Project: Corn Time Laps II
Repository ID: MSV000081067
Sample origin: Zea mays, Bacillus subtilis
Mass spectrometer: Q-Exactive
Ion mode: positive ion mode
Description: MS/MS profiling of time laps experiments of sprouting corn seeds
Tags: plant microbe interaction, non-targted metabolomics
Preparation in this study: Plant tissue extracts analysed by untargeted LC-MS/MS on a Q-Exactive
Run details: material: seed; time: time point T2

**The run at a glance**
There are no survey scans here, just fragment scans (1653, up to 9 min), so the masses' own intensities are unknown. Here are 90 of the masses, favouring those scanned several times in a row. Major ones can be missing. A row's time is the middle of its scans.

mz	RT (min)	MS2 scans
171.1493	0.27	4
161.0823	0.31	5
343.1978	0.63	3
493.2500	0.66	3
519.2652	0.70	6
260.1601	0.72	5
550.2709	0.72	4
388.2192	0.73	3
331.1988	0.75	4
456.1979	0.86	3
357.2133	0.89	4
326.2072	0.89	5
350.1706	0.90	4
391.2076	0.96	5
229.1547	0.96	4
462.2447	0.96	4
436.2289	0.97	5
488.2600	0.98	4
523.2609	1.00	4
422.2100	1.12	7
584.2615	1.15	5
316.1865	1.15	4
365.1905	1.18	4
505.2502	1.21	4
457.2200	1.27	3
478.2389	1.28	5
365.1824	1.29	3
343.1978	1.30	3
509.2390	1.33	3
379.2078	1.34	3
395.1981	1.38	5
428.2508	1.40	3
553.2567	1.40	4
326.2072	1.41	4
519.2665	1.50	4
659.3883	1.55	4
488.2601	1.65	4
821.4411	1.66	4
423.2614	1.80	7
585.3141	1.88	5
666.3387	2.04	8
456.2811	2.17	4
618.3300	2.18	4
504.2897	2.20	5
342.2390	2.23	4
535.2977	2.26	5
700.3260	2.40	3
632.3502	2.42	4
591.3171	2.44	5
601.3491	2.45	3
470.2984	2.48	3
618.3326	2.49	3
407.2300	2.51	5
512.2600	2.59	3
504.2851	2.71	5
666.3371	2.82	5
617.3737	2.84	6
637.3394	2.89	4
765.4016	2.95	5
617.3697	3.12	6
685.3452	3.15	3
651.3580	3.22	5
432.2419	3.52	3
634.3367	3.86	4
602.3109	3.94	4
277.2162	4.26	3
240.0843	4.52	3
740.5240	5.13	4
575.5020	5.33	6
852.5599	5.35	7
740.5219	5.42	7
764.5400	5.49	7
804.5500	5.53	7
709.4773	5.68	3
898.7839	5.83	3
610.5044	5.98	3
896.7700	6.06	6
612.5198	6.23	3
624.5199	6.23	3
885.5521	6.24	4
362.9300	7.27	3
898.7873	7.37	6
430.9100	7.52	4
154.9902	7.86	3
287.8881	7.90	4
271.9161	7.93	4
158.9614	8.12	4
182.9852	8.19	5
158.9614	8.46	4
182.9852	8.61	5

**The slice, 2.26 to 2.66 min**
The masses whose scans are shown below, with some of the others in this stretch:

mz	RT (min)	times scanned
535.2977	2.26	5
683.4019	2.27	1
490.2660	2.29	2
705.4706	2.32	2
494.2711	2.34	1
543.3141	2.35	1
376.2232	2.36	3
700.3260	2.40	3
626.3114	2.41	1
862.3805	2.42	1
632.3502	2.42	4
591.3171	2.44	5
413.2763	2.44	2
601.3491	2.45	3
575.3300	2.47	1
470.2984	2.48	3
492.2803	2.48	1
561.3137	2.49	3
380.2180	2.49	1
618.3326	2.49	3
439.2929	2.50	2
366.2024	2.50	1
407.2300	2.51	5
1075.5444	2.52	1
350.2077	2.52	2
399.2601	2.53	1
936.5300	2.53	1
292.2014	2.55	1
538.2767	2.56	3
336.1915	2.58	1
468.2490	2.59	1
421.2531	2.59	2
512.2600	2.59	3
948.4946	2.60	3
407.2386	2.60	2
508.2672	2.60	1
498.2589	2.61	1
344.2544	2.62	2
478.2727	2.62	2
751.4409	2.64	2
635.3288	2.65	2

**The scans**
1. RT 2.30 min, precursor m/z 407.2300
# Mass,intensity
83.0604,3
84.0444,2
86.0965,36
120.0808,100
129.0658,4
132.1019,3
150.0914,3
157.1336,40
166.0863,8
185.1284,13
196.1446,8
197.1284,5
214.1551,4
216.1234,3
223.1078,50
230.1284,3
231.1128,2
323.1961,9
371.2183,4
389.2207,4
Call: [M+H]+ of C20H30N4O5; a weak lead is Gln-Leu-Phe, CC(C)CC(NC(=O)C(N)CCC(N)=O)C(=O)NC(Cc1ccccc1)C(=O)O or something close to it. Estimated probability 0.52. Likely class: Polypeptides.
Candidates for C20H30N4O5 [M+H]+, with the chance of each:
  Gln-Leu-Phe, CC(C)CC(NC(=O)C(N)CCC(N)=O)C(=O)NC(Cc1ccccc1)C(=O)O: 0.43
  Gln-Ile-Phe, CCC(C)C(NC(=O)C(N)CCC(N)=O)C(=O)NC(Cc1ccccc1)C(=O)O: 0.12
  other: 0.45
Peaks:
  323.1961: C17H27N2O4+ (loss of C3H4N2O)
  223.1078: C11H15N2O3+ (loss of C9H16N2O2)
  214.1551: C10H20N3O2+ (loss of C10H11NO3)
  197.1284: C10H17N2O2+
  196.1446: C10H18N3O+
  185.1284: C9H17N2O2+
  166.0863: C9H12NO2+
  157.1336: C8H17N2O+
  120.0808: C8H10N+
  86.0965: C5H12N+

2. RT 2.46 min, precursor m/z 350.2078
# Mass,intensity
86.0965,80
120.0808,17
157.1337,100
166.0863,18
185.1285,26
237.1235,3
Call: [M+H]+ of C18H27N3O4; probably Ile-Ala-Phe, CCC(C)C(N)C(=O)NC(C)C(=O)NC(Cc1ccccc1)C(=O)O or a near isomer. Estimated probability 0.73. Likely class: Polypeptides.
Peaks:
  185.1285: C9H17N2O2+ (loss of C9H11NO2)
  166.0863: C9H12NO2+ (loss of C9H16N2O2)
  157.1337: C8H17N2O+ (loss of C10H11NO3)
  120.0808: C8H10N+
  86.0965: C5H12N+

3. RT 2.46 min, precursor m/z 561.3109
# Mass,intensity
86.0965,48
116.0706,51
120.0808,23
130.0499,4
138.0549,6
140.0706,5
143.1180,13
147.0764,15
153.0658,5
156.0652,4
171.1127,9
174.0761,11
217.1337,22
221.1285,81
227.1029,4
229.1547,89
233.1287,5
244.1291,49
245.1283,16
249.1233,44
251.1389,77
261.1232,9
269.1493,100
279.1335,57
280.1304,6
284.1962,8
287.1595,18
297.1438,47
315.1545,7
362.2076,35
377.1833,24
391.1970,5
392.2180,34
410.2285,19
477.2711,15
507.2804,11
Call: Precursor loses 3 H2O to 507.2804. By mass alone: 147.0764 C5H11N2O3+, 143.1180 C7H15N2O+, 120.0808 C8H10N+, 116.0706 C5H10NO2+, 86.0965 C5H12N+. Possible markers: 120.0808 (phenylalanine immonium), 86.0965 (leucine or isoleucine immonium).

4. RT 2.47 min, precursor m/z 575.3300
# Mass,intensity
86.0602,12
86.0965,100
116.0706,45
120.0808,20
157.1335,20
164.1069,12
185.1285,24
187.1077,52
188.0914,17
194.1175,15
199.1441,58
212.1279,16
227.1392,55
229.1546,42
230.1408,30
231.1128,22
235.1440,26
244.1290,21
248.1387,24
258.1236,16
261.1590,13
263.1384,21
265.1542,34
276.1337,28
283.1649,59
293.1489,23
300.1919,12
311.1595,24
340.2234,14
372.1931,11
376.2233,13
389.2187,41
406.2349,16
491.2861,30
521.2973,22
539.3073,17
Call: Precursor loses 2 H2O to 539.3073, 3 H2O to 521.2973. By mass alone: 120.0808 C8H10N+, 116.0706 C5H10NO2+, 86.0965 C5H12N+, 86.0602 C4H8NO+. Possible markers: 120.0808 (phenylalanine immonium), 86.0965 (leucine or isoleucine immonium).

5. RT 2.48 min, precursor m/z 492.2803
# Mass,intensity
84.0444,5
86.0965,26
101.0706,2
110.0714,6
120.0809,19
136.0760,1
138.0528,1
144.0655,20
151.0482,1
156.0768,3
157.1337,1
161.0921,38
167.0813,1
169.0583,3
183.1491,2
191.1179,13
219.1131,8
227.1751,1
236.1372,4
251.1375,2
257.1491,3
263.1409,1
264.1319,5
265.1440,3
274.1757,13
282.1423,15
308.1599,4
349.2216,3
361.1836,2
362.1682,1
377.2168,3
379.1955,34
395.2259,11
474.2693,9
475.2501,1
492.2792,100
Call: Ion C22H39N5NaO6+, likely [M+Na]+ of C22H39N5O6; structure open. Estimated probability 0.77.
Peaks:
  492.2792: C22H39N5NaO6+ (precursor)
  474.2693: C22H37N5NaO5+ (loss of H2O)
  395.2259: C17H32N4NaO5+ (loss of C5H7NO)
  361.1836: C16H26N4NaO4+ (loss of C6H13NO2)
  274.1757: C12H24N3O4+
  264.1319: C11H19N3NaO3+
  257.1491: C12H21N2O4+
  251.1375: C11H20N2NaO3+
  236.1372: C10H19N3NaO2+
  219.1131: C12H15N2O2+
  191.1179: C11H15N2O+
  183.1491: C10H19N2O+
  169.0583: C5H10N2NaO3+
  161.0921: C6H13N2O3+
  156.0768: C6H10N3O2+
  144.0655: C6H10NO3+
  120.0809: C8H10N+
  110.0714: C5H8N3+
  101.0706: C4H9N2O+
  86.0965: C5H12N+
  84.0444: C4H6NO+

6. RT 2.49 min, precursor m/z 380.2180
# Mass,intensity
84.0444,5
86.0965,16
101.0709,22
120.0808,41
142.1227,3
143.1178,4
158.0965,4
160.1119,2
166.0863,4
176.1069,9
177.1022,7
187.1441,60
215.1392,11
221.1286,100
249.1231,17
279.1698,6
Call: Ion C19H30N3O5+, likely [M+H]+ of C19H29N3O5; structure open. Estimated probability 1.00. Likely class: Polypeptides.
Candidates for C19H29N3O5 [M+H]+, with the chance of each:
  Thr-Phe-Ile, CCC(C)C(NC(=O)C(Cc1ccccc1)NC(=O)C(N)C(C)O)C(=O)O: 0.16
  Thr-Phe-Leu, CC(C)CC(NC(=O)C(Cc1ccccc1)NC(=O)C(N)C(C)O)C(=O)O: 0.05
  other: 0.79
Peaks:
  279.1698: C15H23N2O3+ (loss of C4H7NO2)
  249.1231: C13H17N2O3+ (loss of C6H13NO2)
  221.1286: C12H17N2O2+ (loss of C7H13NO3)
  215.1392: C10H19N2O3+ (loss of C9H11NO2)
  187.1441: C9H19N2O2+ (loss of C10H11NO3)
  177.1022: C10H13N2O+
  176.1069: C11H14NO+
  158.0965: C11H12N+
  120.0808: C8H10N+
  101.0709: C4H9N2O+
  86.0965: C5H12N+
  84.0444: C4H6NO+

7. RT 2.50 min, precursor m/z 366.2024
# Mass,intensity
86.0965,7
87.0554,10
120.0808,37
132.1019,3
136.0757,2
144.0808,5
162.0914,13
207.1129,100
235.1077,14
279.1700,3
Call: Ion C18H28N3O5+, likely [M+H]+ of C18H27N3O5; structure open. Estimated probability 1.00. Likely class: Polypeptides.
Candidates for C18H27N3O5 [M+H]+, with the chance of each:
  Ser-Phe-Leu, CC(C)CC(NC(=O)C(Cc1ccccc1)NC(=O)C(N)CO)C(=O)O: 0.20
  Ser-Phe-Ile, CCC(C)C(NC(=O)C(Cc1ccccc1)NC(=O)C(N)CO)C(=O)O: 0.14
  other: 0.66
Peaks:
  235.1077: C12H15N2O3+ (loss of C6H13NO2)
  207.1129: C11H15N2O2+ (loss of C7H13NO3)
  162.0914: C10H12NO+
  144.0808: C10H10N+
  120.0808: C8H10N+
  87.0554: C3H7N2O+
  86.0965: C5H12N+

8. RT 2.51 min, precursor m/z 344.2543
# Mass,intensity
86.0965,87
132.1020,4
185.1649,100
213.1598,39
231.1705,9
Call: [M+H]+ of C17H33N3O4; a weak lead is Val-Leu-Ile, CCC(C)C(NC(=O)C(CC(C)C)NC(=O)C(N)C(C)C)C(=O)O or something close to it. Estimated probability 0.51. Likely class: Polypeptides.
Peaks:
  231.1705: C11H23N2O3+ (loss of C6H11NO)
  213.1598: C11H21N2O2+ (loss of C6H13NO2)
  185.1649: C10H21N2O+ (loss of C7H13NO3)
  132.1020: C6H14NO2+
  86.0965: C5H12N+

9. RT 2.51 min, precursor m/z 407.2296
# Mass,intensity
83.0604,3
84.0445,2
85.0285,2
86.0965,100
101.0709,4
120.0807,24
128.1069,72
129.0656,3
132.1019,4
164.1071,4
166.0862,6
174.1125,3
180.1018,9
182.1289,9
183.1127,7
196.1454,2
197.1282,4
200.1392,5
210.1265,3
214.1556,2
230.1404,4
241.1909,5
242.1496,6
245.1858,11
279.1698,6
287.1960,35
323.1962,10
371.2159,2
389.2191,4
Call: Best ion formula, uncertain: C20H31N4O5+. Estimated probability 0.67.
Peaks:
  389.2191: C20H29N4O4+ (loss of H2O)
  323.1962: C17H27N2O4+ (loss of C3H4N2O)
  287.1960: C14H27N2O4+ (loss of C6H4N2O)
  279.1698: C15H23N2O3+ (loss of C5H8N2O2)
  245.1858: C12H25N2O3+ (loss of C8H6N2O2)
  242.1496: C11H20N3O3+ (loss of C9H11NO2)
  241.1909: C13H25N2O2+ (loss of C7H6N2O3)
  200.1392: C9H18N3O2+
  197.1282: C10H17N2O2+
  183.1127: C9H15N2O2+
  182.1289: C9H16N3O+
  180.1018: C10H14NO2+
  166.0862: C9H12NO2+
  128.1069: C7H14NO+
  120.0807: C8H10N+
  86.0965: C5H12N+

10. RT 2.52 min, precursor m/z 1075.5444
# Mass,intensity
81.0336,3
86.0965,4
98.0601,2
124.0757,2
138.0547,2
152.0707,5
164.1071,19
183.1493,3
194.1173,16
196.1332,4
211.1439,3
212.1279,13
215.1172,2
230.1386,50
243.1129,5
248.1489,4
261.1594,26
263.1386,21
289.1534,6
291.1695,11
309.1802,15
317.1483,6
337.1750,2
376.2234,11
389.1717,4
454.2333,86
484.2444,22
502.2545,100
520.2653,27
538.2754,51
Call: Ion C52H79N6O18+, likely [2M+H]+ of C26H39N3O9; structure open. This ion alone may not settle the call. Estimated probability 0.81.
Peaks:
  484.2444: C26H34N3O6+
  454.2333: C25H32N3O5+
  376.2234: C20H30N3O4+
  309.1802: C16H25N2O4+
  291.1695: C16H23N2O3+
  263.1386: C14H19N2O3+
  261.1594: C15H21N2O2+
  248.1489: C11H22NO5+
  243.1129: C14H15N2O2+
  230.1386: C11H20NO4+
  212.1279: C11H18NO3+
  194.1173: C11H16NO2+
  164.1071: C10H14NO+
  152.0707: C8H10NO2+
  86.0965: C5H12N+

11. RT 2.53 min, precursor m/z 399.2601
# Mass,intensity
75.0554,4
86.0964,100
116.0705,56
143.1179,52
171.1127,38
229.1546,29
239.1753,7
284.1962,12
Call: [M+H]+ of C19H34N4O5; a weak lead is Ile-Gly-Leu-Pro, CCC(C)C(N)C(=O)NCC(=O)NC(CC(C)C)C(=O)N1CCCC1C(=O)O or something close to it. Estimated probability 0.52.
Peaks:
  284.1962: C14H26N3O3+ (loss of C5H9NO2)
  239.1753: C13H23N2O2+ (loss of C6H12N2O3)
  229.1546: C11H21N2O3+ (loss of C8H14N2O2)
  171.1127: C8H15N2O2+
  143.1179: C7H15N2O+
  116.0705: C5H10NO2+
  86.0964: C5H12N+

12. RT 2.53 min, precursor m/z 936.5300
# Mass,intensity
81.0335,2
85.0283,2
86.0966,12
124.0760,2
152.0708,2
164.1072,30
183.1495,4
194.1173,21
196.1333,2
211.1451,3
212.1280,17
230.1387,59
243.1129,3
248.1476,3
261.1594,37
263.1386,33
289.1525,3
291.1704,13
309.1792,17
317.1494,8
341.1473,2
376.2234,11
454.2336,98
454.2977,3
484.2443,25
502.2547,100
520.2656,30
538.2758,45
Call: By mass alone: 164.1072 C10H14NO+, 86.0966 C5H12N+.

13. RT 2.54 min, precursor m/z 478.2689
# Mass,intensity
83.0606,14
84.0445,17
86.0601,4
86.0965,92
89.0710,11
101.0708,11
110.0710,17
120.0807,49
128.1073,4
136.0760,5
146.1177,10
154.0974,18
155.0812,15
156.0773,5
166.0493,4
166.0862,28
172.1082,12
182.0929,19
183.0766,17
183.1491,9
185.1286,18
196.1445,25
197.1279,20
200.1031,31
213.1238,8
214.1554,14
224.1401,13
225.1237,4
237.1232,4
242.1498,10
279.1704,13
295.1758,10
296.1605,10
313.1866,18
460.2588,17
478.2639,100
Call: Ranked ion formulas (unconfirmed): C28H36N3O4+, score 0.32. Precursor loses H2O to 460.2588. By mass alone: 146.1177 C7H16NO2+, 136.0760 C8H10NO+, 120.0807 C8H10N+, 110.0710 C5H8N3+, 101.0708 C4H9N2O+, 89.0710 C3H9N2O+, 86.0965 C5H12N+, 84.0445 C4H6NO+, 83.0606 C4H7N2+. Possible markers: 120.0807 (phenylalanine immonium), 110.0710 (histidine immonium), 86.0965 (leucine or isoleucine immonium).

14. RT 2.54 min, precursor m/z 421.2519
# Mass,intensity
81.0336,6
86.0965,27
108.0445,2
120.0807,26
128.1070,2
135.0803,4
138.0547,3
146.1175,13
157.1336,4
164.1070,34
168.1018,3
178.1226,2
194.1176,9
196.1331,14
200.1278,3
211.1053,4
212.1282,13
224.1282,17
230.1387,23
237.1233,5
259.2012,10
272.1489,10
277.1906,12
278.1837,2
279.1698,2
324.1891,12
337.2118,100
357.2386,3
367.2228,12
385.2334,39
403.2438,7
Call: Ranked ion formulas (unconfirmed): C19H37N2O8+, score 0.30. Precursor loses C6H10O5 to 259.2012. By mass alone: 120.0807 C8H10N+, 86.0965 C5H12N+, 81.0336 C5H5O+. Possible markers: 120.0807 (phenylalanine immonium), 86.0965 (leucine or isoleucine immonium).

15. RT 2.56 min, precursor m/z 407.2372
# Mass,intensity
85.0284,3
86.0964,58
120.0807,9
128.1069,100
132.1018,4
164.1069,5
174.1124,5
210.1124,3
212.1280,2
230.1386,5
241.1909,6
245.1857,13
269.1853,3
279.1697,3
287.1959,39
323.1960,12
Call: Ranked ion formulas (unconfirmed): C18H35N2O8+, score 0.16. Precursor loses C6H10O5 to 245.1857. By mass alone: 120.0807 C8H10N+, 86.0964 C5H12N+. Possible markers: 86.0964 (leucine or isoleucine immonium).

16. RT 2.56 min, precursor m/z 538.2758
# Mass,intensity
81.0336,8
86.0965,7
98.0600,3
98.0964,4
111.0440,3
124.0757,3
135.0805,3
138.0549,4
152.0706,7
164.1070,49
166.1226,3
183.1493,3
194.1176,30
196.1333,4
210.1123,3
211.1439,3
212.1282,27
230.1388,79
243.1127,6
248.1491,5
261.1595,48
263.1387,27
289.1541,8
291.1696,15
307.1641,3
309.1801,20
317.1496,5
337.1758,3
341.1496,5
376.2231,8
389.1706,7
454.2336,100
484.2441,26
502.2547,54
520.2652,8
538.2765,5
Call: Elutes with scan 10, and together they fit one molecule, C26H39N3O9, as [2M+H]+ there and [M+H]+ here. That would make the ion C26H40N3O9+.
Candidates for C26H39N3O9 [M+H]+, with the chance of each:
  CC(C)CC(NCC(=O)C(O)C(O)C(O)CO)C(=O)N1CCCC1C(=O)NC(Cc1ccccc1)C(=O)O (in silico): 0.11
  CCC(C)C(NCC(=O)C(O)C(O)C(O)CO)C(=O)N1CCCC1C(=O)NC(Cc1ccccc1)C(=O)O (in silico): 0.05
  other: 0.84
Peaks:
  538.2765: C26H40N3O9+ (precursor)
  520.2652: C26H38N3O8+ (loss of H2O)
  502.2547: C26H36N3O7+ (loss of 2 H2O)
  484.2441: C26H34N3O6+ (loss of 3 H2O)
  454.2336: C25H32N3O5+
  389.1706: C20H25N2O6+ (loss of C6H15NO3)
  376.2231: C20H30N3O4+ (loss of C6H10O5)
  317.1496: C17H21N2O4+
  309.1801: C16H25N2O4+
  291.1696: C16H23N2O3+
  289.1541: C16H21N2O3+
  263.1387: C14H19N2O3+
  261.1595: C15H21N2O2+
  248.1491: C11H22NO5+
  243.1127: C14H15N2O2+
  230.1388: C11H20NO4+
  212.1282: C11H18NO3+
  196.1333: C11H18NO2+
  194.1176: C11H16NO2+
  164.1070: C10H14NO+
  152.0706: C8H10NO2+
  138.0549: C7H8NO2+
  86.0965: C5H12N+
  81.0336: C5H5O+

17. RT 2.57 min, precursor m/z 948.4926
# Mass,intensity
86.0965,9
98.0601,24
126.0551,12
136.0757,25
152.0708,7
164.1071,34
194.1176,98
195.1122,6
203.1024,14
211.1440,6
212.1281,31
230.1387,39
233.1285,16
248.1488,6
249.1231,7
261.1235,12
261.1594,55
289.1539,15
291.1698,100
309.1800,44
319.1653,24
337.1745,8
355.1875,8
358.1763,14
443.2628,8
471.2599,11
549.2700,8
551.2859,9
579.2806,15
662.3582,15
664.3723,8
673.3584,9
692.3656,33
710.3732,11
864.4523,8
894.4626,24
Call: Precursor loses 3 H2O to 894.4626. By mass alone: 152.0708 C8H10NO2+, 126.0551 C6H8NO2+, 86.0965 C5H12N+.

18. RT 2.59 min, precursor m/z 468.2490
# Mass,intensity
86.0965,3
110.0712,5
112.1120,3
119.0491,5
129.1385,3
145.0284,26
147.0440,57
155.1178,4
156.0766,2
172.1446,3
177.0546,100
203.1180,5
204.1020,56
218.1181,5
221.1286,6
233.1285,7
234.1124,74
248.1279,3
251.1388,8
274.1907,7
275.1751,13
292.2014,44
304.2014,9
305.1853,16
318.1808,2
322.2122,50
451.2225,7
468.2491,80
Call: Ion C26H34N3O5+, likely [M+H]+ of C26H33N3O5; structure open. Estimated probability 0.96.
Candidates for C26H33N3O5 [M+H]+, with the chance of each:
  COc1cc(C=CC(=O)N(CCCCN)CCCNC(=O)C=Cc2ccc(O)cc2)ccc1O: 0.18
  COc1cc(C=CC(=O)NCCCN(CCCCN)C(=O)C=Cc2ccc(O)cc2)ccc1O: 0.10
  COc1cc(C=CC(=O)NCCCCNCCCNC(=O)C=Cc2ccc(O)cc2)ccc1O: 0.04
  COc1cc(C=CC(=O)NCCCNCCCCNC(=O)C=Cc2ccc(O)cc2)ccc1O: 0.04
  other: 0.64
Peaks:
  468.2491: C26H34N3O5+ (precursor)
  451.2225: C26H31N2O5+ (loss of NH3)
  322.2122: C17H28N3O3+ (loss of C9H6O2)
  305.1853: C17H25N2O3+ (loss of C9H9NO2)
  304.2014: C17H26N3O2+ (loss of C9H8O3)
  292.2014: C16H26N3O2+ (loss of C10H8O3)
  275.1751: C16H23N2O2+ (loss of C10H11NO3)
  274.1907: C16H24N3O+ (loss of C10H10O4)
  251.1388: C13H19N2O3+
  234.1124: C13H16NO3+
  233.1285: C13H17N2O2+
  221.1286: C12H17N2O2+
  218.1181: C13H16NO2+
  204.1020: C12H14NO2+
  203.1180: C12H15N2O+
  177.0546: C10H9O3+
  147.0440: C9H7O2+
  145.0284: C9H5O2+
  119.0491: C8H7O+
  110.0712: C5H8N3+

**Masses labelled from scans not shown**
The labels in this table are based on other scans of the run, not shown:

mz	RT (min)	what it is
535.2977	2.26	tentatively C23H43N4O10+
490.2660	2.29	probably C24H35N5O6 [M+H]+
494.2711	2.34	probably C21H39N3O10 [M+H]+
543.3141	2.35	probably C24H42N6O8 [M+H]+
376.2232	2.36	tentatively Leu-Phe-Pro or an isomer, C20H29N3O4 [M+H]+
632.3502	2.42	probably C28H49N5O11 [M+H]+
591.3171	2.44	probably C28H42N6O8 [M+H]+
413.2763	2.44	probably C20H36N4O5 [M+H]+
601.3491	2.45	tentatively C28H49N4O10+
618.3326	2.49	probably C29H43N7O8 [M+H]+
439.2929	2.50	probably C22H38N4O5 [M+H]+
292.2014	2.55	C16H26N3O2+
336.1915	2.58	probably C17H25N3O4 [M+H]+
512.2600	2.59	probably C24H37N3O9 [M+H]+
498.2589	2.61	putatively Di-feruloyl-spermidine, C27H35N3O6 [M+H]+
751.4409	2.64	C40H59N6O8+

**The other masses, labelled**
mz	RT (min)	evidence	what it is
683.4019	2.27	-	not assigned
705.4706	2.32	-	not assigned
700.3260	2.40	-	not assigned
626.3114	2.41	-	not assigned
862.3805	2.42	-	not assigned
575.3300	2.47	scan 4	not assigned
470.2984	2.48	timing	probably [M+H]+ of the molecule that gives 492.2803 (C22H39N5O6)
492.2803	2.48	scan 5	probably C22H39N5O6 [M+Na]+
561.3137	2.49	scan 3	not assigned
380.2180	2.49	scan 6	probably C19H29N3O5 [M+H]+
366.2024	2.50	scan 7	probably C18H27N3O5 [M+H]+
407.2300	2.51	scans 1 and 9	tentatively Gln-Leu-Phe or an isomer, C20H30N4O5 [M+H]+
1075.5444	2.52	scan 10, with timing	probably [2M+H]+ of the molecule that gives 538.2767 (C26H39N3O9)
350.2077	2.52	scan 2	likely Ile-Ala-Phe or an isomer, C18H27N3O4 [M+H]+
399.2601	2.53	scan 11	tentatively Ile-Gly-Leu-Pro or an isomer, C19H34N4O5 [M+H]+
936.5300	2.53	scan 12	not assigned
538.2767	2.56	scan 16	probably C26H39N3O9 [M+H]+
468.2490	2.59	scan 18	probably C26H33N3O5 [M+H]+
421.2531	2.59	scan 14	not assigned
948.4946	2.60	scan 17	not assigned
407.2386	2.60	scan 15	not assigned
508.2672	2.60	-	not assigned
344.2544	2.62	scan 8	tentatively Val-Leu-Ile or an isomer, C17H33N3O4 [M+H]+
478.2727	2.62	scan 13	not assigned
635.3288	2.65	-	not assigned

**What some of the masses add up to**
- At 2.48 min, 2 masses probably come from one molecule, C22H39N5O6: 492.2803 [M+Na]+ and 470.2984 [M+H]+.
- At 2.56 min, 2 masses probably come from one molecule, C26H39N3O9: 538.2767 [M+H]+ and 1075.5444 [2M+H]+.